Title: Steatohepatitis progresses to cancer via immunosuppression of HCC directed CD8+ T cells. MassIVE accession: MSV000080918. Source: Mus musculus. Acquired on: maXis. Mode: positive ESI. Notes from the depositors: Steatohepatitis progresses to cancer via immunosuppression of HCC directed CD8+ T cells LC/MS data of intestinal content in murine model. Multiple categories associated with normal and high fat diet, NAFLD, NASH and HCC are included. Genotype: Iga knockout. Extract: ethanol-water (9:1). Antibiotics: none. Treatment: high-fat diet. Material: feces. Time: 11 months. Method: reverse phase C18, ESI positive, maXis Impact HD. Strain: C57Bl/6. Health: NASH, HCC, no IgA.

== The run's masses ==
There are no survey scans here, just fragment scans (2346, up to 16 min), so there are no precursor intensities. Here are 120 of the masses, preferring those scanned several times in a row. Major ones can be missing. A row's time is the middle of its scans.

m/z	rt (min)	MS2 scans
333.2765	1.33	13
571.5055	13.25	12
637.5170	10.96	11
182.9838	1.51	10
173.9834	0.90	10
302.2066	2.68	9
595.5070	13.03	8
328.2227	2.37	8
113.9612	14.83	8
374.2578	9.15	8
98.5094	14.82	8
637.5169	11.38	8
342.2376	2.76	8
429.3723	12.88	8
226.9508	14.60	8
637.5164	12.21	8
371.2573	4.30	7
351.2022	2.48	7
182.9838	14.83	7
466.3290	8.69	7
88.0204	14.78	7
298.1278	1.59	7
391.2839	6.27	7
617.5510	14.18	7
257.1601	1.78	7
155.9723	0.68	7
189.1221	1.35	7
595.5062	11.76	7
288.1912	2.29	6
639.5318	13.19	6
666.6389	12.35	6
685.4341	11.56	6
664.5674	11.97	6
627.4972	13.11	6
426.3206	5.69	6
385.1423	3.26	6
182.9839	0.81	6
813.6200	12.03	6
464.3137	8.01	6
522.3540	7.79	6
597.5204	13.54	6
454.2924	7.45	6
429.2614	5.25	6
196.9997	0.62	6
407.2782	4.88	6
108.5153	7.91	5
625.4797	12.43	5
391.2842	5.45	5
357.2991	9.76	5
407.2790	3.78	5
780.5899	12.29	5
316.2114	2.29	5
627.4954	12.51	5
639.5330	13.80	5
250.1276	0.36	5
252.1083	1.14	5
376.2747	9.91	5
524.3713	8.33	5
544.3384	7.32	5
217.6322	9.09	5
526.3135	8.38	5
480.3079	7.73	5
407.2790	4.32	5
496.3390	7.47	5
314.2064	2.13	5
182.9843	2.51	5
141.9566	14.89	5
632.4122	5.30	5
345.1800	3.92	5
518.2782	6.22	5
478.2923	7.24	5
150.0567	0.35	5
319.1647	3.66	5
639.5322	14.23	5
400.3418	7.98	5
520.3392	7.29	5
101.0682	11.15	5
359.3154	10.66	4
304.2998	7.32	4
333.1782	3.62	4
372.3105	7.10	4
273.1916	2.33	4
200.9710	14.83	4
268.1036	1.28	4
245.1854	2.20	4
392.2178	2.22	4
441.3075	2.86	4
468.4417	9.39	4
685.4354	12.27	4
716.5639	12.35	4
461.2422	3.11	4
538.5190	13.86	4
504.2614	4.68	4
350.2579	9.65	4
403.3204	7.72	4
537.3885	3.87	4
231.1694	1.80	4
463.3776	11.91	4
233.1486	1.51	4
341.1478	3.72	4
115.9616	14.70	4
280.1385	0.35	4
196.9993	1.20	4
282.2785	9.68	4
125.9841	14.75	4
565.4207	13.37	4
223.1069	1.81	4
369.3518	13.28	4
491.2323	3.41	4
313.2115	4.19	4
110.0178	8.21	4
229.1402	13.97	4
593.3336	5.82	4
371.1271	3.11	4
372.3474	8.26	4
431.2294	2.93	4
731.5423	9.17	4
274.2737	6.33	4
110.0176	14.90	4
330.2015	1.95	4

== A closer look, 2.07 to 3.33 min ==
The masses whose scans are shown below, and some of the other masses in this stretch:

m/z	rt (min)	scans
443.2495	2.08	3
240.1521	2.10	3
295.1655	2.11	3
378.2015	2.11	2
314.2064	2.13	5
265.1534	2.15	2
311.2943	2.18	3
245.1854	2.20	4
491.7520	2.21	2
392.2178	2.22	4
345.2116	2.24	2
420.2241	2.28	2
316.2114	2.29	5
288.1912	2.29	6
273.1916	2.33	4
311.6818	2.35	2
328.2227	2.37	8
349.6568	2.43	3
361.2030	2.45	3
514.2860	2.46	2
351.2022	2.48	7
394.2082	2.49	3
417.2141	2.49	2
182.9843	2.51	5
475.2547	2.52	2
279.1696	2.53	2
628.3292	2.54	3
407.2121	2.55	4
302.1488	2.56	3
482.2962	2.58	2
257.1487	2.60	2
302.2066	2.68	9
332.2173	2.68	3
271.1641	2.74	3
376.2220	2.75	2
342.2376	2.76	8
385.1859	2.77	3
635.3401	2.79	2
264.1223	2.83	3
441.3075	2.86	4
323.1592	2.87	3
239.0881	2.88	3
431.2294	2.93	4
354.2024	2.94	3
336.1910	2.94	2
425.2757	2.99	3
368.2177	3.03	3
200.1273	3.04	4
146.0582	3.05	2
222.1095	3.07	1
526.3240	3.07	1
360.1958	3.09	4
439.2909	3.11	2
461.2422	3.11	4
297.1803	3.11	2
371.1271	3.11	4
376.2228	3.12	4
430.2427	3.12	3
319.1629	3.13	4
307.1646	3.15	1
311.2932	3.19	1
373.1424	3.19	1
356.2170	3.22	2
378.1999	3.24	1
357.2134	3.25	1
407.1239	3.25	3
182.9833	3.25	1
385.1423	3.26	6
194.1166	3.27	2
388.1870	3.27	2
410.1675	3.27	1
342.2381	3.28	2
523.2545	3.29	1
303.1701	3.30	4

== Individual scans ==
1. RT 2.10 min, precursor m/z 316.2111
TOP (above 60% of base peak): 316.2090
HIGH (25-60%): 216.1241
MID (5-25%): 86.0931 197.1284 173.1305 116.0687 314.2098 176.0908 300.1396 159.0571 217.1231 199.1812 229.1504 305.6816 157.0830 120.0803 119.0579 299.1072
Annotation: No confident formula. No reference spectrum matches.

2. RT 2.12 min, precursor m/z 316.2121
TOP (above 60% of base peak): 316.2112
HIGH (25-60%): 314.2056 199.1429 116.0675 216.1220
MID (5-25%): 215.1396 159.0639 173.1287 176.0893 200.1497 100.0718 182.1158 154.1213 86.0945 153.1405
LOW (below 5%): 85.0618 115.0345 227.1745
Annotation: Tentative composition C16H30NO5+. A better scan would help confirm this.

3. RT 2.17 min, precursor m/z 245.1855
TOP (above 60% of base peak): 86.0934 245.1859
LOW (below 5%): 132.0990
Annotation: Ion formula C12H25N2O3+; adduct and structure open. A better scan would help confirm this. Much of the strong signal is not assigned to this ion.

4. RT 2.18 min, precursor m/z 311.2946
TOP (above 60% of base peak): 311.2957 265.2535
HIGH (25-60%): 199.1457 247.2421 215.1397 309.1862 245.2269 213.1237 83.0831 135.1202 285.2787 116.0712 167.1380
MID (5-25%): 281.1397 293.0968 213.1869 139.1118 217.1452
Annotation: Tentatively the lipid FA 18:1 ethyl ester (C20H38O2, [M+H]+). Much of the strong signal is not assigned to this ion.

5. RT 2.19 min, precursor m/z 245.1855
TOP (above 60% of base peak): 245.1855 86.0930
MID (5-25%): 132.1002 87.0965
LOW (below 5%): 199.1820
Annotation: Ion formula C12H25N2O3+; adduct and structure open. A better scan would help confirm this.

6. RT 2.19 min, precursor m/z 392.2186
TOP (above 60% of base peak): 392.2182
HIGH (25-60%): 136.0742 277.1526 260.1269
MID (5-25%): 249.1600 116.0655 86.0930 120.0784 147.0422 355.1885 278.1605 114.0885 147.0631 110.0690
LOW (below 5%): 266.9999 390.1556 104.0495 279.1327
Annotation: Ion formula C20H30N3O5+; adduct and structure open. A better scan would help confirm this.

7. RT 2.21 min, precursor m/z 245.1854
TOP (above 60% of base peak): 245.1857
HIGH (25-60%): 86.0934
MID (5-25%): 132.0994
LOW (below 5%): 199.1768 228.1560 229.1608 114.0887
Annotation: Ion formula C12H25N2O3+; adduct and structure open. A better scan would help confirm this.

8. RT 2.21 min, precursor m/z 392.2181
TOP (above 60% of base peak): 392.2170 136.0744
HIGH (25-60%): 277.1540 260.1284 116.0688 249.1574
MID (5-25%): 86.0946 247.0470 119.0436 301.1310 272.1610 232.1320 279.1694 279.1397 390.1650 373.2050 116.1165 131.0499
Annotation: Tentative composition C20H30N3O5+. (p = 0.57).
Peaks: 131.0499: C9H7O+; 232.1320: C14H18NO2+; 247.0470: C12H9NO5+•; 260.1284: C15H18NO3+; 272.1610: C12H22N3O4+; 277.1540: C15H21N2O3+; 279.1694: C15H23N2O3+; 392.2170: precursor
Candidates for C20H29N3O5 [M+H]+, with the chance of each: Leu-Tyr-Pro, CC(C)CC(N)C(=O)NC(Cc1ccc(O)cc1)C(=O)N1CCCC1C(=O)O, p=0.20; Ile-Tyr-Pro, CCC(C)C(N)C(=O)NC(Cc1ccc(O)cc1)C(=O)N1CCCC1C(=O)O, p=0.10; Tyr-Ile-Pro, CCC(C)C(NC(=O)C(N)Cc1ccc(O)cc1)C(=O)N1CCCC1C(=O)O, p=0.07; Tyr-Leu-Pro, CC(C)CC(NC(=O)C(N)Cc1ccc(O)cc1)C(=O)N1CCCC1C(=O)O, p=0.05; not listed, p=0.58

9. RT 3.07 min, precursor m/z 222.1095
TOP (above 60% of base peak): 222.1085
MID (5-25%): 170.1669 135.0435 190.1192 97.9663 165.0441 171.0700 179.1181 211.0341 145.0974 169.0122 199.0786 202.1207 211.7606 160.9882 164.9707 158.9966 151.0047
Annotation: Tentative composition C10H17NNaO3+. This ion alone may not settle the call.

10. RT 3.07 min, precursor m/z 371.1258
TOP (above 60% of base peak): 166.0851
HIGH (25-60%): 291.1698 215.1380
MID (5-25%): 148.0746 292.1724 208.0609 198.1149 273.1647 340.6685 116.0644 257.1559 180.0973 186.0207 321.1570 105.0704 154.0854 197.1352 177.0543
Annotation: Mass differences fit SO3 to 291.1698. Low-mass fragments fit 105.0704 C8H9+. No confident formula. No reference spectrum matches.

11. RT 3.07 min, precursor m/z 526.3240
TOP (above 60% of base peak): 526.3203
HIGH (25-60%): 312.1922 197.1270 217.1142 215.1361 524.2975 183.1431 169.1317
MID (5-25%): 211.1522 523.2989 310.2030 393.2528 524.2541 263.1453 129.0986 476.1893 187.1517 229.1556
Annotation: Tentative composition C25H44N5O7+. A better scan would help confirm this.

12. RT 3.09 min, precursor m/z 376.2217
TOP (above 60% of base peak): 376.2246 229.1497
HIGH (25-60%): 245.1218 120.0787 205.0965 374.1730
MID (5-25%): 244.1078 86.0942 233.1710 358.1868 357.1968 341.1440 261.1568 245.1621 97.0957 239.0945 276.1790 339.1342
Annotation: Tentative composition C20H30N3O4+. A better scan would help confirm this.

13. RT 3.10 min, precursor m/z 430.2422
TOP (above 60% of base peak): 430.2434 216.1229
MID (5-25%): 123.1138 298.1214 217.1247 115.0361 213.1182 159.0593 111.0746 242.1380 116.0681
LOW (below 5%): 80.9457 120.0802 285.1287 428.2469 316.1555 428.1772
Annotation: Tentatively COC(=O)CCC(=O)OCCN1C(C)(C)CC(OC(=O)CCC(=O)OC)CC1(C)C (C21H35NO8, [M+H]+). A better scan would help confirm this. (p = 0.61).
Peaks: 120.0802: C8H10N+; 216.1229: C10H18NO4+; 242.1380: C12H20NO4+; 316.1555: C18H22NO4+; 430.2434: precursor
Candidates for C21H35NO8 [M+H]+, with the chance of each: COC(=O)CCC(=O)OCCN1C(C)(C)CC(OC(=O)CCC(=O)OC)CC1(C)C, p=0.61; not listed, p=0.39

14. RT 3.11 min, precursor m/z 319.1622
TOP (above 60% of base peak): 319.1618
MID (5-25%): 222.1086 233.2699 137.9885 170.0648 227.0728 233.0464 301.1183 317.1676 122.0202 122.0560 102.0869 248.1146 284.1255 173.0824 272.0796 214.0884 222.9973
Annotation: Tentative composition C15H24N2NaO4+. A better scan would help confirm this.

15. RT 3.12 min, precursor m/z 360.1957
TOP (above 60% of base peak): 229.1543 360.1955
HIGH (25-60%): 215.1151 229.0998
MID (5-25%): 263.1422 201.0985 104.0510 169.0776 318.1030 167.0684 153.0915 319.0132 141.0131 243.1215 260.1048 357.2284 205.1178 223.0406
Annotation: Tentative composition C16H30N3O4S+. A better scan would help confirm this. (p = 0.55).
Peaks: 153.0915: C9H13O2+; 167.0684: C7H9N3O2+•; 205.1178: C8H17N2O4+; 229.0998: C10H17N2O2S+; 229.1543: C11H21N2O3+; 243.1215: C10H17N3O4+•; 260.1048: C10H18N3O3S+; 263.1422: C11H23N2O3S+ (C5H7NO lost); 360.1955: precursor
Candidates for C16H29N3O4S [M+H]+, with the chance of each: Met-Pro-Ile, CCC(C)C(NC(=O)C1CCCN1C(=O)C(N)CCSC)C(=O)O, p=0.21; Met-Pro-Leu, CSCCC(N)C(=O)N1CCCC1C(=O)NC(CC(C)C)C(=O)O, p=0.05; not listed, p=0.74

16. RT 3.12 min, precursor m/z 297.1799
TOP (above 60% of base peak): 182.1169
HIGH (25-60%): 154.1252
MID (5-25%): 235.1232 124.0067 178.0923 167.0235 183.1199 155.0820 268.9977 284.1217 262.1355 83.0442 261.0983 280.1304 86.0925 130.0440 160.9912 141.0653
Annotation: Tentative composition C15H25N2O4+. Much of the strong signal is not assigned to this ion.

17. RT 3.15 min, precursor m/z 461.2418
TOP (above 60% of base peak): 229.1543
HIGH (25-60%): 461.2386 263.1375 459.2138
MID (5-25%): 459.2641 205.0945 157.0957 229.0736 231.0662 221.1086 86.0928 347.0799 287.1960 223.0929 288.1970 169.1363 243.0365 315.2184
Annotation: Likely formula C20H36N4O6S ([M+H]+, ion C20H37N4O6S+). A better scan would help confirm this. (p = 0.92).
Peaks: 223.0929: C7H15N2O6+; 229.0736: C7H17O6S+; 229.1543: C11H21N2O3+; 243.0365: C7H7N4O6+; 263.1375: C14H19N2O3+; 287.1960: C14H27N2O4+; 288.1970: C18H26NO2+; 315.2184: C18H27N4O+; 461.2386: precursor
Candidates for C20H36N4O6S [M+H]+, with the chance of each: CCC(C)C(NC(=O)C1CCCN1C(=O)C(CCSC)NC(=O)C(N)C(C)O)C(=O)O (in silico), p=0.11; CSCCC(NC(=O)C(N)C(C)O)C(=O)N1CCCC1C(=O)NC(CC(C)C)C(=O)O (in silico), p=0.05; not listed, p=0.84

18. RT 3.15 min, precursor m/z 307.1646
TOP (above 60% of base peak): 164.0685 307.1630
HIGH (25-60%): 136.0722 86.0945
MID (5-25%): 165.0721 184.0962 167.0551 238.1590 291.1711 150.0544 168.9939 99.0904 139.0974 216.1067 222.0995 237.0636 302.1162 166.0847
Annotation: Tentative composition C16H23N2O4+. Much of the strong signal is not assigned to this ion.

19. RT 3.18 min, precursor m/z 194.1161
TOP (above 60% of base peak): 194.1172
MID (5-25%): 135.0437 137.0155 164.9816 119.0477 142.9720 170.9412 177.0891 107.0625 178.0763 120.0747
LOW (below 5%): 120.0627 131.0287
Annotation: Tentative composition C11H16NO2+. A better scan would help confirm this.

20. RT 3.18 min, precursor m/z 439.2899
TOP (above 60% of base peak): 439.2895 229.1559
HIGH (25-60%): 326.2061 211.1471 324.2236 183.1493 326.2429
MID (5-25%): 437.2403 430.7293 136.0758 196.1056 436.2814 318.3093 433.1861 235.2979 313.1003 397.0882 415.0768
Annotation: Tentative composition C22H39N4O5+. A better scan would help confirm this.

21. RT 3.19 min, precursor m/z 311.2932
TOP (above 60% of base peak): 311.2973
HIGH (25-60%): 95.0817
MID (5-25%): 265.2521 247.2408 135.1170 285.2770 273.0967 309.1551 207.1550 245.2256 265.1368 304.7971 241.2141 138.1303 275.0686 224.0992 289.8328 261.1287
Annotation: Mass differences fit C2H6O to 265.2521. No confident formula. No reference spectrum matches.

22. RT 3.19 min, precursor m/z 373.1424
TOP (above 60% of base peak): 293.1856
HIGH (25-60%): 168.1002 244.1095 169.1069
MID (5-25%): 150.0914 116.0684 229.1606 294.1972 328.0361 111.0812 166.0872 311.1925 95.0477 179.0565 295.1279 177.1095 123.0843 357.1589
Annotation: Mass differences fit SO3 to 293.1856. Low-mass fragments fit 150.0914 C9H12NO+, 111.0812 C7H11O+. No confident formula. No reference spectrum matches.

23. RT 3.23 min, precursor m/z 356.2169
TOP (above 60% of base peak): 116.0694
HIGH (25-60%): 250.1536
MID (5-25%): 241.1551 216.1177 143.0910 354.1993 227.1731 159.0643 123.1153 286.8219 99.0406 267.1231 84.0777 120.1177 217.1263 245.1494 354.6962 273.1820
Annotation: Tentative composition C17H30N3O5+. A better scan would help confirm this.

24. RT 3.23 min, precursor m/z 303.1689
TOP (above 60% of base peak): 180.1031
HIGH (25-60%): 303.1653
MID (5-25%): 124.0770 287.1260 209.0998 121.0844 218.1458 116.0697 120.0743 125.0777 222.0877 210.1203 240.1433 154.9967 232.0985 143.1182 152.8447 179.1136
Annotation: Tentative composition C17H23N2O3+. A better scan would help confirm this.

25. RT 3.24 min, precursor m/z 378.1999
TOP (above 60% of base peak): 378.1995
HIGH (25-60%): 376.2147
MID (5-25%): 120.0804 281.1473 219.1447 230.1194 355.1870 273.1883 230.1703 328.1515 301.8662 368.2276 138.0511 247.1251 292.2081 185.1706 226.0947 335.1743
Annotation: Tentative composition C17H29N3NaO5+. This ion alone may not settle the call.

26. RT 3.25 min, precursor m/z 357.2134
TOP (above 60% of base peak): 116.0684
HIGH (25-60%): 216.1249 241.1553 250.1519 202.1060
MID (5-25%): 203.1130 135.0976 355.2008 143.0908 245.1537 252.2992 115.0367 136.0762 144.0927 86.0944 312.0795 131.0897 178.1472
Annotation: Low-mass fragments fit 136.0762 C8H10NO+. No confident formula. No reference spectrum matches.

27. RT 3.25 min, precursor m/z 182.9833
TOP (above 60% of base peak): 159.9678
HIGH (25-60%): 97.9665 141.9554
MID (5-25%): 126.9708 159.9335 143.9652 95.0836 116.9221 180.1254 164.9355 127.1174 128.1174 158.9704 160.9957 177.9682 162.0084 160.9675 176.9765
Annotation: Likely inorganic or metal-containing ion. (p = 0.65)

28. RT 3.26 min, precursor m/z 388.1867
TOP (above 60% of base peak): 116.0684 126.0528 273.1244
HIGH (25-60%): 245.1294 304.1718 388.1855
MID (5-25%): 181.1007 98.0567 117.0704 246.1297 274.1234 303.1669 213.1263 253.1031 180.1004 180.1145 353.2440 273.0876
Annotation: Ion formula C20H26N3O5+; adduct and structure open. A better scan would help confirm this.

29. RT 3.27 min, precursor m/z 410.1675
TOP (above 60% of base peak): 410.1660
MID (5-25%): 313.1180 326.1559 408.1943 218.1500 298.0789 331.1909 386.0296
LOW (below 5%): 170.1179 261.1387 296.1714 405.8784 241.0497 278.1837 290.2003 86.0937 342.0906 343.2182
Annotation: Tentative composition C20H25N3NaO5+. This ion alone may not settle the call.

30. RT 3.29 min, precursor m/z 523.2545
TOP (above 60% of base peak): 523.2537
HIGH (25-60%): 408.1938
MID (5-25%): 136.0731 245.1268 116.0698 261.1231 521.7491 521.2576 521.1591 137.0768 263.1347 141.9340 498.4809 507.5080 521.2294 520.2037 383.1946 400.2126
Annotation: Tentative composition C28H35N4O6+. (p = 0.60).
Peaks: 116.0698: C5H10NO2+; 261.1231: C14H17N2O3+; 263.1347: C9H19N4O5+; 383.1946: C22H27N2O4+; 400.2126: C23H30NO5+; 523.2537: precursor

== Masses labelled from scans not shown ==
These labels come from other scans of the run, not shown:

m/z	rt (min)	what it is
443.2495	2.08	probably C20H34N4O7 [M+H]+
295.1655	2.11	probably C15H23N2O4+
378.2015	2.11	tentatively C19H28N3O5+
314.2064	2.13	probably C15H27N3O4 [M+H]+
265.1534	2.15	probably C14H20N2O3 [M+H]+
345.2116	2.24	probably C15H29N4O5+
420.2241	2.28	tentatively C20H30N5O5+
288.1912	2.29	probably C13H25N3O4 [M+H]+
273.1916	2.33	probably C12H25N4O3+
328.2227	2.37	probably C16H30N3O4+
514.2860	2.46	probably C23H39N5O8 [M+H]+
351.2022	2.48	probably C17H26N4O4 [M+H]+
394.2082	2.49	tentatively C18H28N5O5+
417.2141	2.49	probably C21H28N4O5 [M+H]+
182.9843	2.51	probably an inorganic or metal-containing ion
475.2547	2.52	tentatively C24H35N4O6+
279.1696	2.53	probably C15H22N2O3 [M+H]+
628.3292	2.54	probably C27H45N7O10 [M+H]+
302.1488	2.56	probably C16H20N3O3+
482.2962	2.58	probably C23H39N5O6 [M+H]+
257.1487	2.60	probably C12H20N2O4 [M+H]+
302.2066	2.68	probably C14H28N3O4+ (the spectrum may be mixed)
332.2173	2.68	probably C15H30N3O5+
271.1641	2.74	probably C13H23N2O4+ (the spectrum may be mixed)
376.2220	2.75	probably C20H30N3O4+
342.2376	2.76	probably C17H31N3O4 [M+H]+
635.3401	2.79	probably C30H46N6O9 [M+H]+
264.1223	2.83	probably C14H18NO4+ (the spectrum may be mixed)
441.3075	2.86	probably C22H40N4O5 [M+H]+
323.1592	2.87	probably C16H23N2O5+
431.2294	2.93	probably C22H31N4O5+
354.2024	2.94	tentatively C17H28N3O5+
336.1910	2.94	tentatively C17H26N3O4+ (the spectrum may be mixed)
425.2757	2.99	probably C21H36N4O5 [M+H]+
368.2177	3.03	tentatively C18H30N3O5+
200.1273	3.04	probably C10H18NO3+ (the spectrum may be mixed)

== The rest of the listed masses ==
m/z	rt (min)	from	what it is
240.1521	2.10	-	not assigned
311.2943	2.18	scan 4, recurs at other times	tentatively FA 18:1 ethyl ester, C20H38O2 [M+H]+ (the spectrum may be mixed) (perhaps background, or a peak's tail)
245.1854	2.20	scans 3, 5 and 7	probably C12H25N2O3+ (the spectrum may be mixed)
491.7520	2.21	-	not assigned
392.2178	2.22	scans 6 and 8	probably C20H30N3O5+
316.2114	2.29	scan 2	tentatively C16H30NO5+
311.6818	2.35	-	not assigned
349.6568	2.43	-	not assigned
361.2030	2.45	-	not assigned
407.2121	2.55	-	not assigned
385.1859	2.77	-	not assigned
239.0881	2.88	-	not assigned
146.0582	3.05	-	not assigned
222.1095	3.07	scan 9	tentatively C10H17NNaO3+
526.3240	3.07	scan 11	tentatively C25H44N5O7+
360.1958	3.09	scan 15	tentatively C16H30N3O4S+
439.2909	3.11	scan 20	tentatively C22H39N4O5+
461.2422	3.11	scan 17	probably C20H36N4O6S [M+H]+
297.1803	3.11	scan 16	tentatively C15H25N2O4+ (the spectrum may be mixed)
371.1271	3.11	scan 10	not assigned
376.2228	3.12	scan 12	tentatively C20H30N3O4+
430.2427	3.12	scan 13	tentatively COC(=O)CCC(=O)OCCN1C(C)(C)CC(OC(=O)CCC(=O)OC)CC1(C)C, C21H35NO8 [M+H]+, usually a lab contaminant
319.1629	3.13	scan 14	tentatively C15H24N2NaO4+
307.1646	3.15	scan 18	tentatively C16H23N2O4+ (the spectrum may be mixed)
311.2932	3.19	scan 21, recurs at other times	not assigned (perhaps background, or a peak's tail)
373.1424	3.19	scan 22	not assigned
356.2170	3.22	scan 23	tentatively C17H30N3O5+
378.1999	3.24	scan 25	tentatively C17H29N3NaO5+
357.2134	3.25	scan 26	not assigned
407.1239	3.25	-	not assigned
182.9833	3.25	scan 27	probably an inorganic or metal-containing ion
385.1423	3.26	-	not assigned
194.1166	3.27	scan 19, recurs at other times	tentatively C11H16NO2+ (perhaps background, or a peak's tail)
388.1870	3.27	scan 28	probably C20H26N3O5+
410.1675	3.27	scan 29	tentatively C20H25N3NaO5+
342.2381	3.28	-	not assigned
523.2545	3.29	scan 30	tentatively C28H35N4O6+
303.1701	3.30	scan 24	tentatively C17H23N2O3+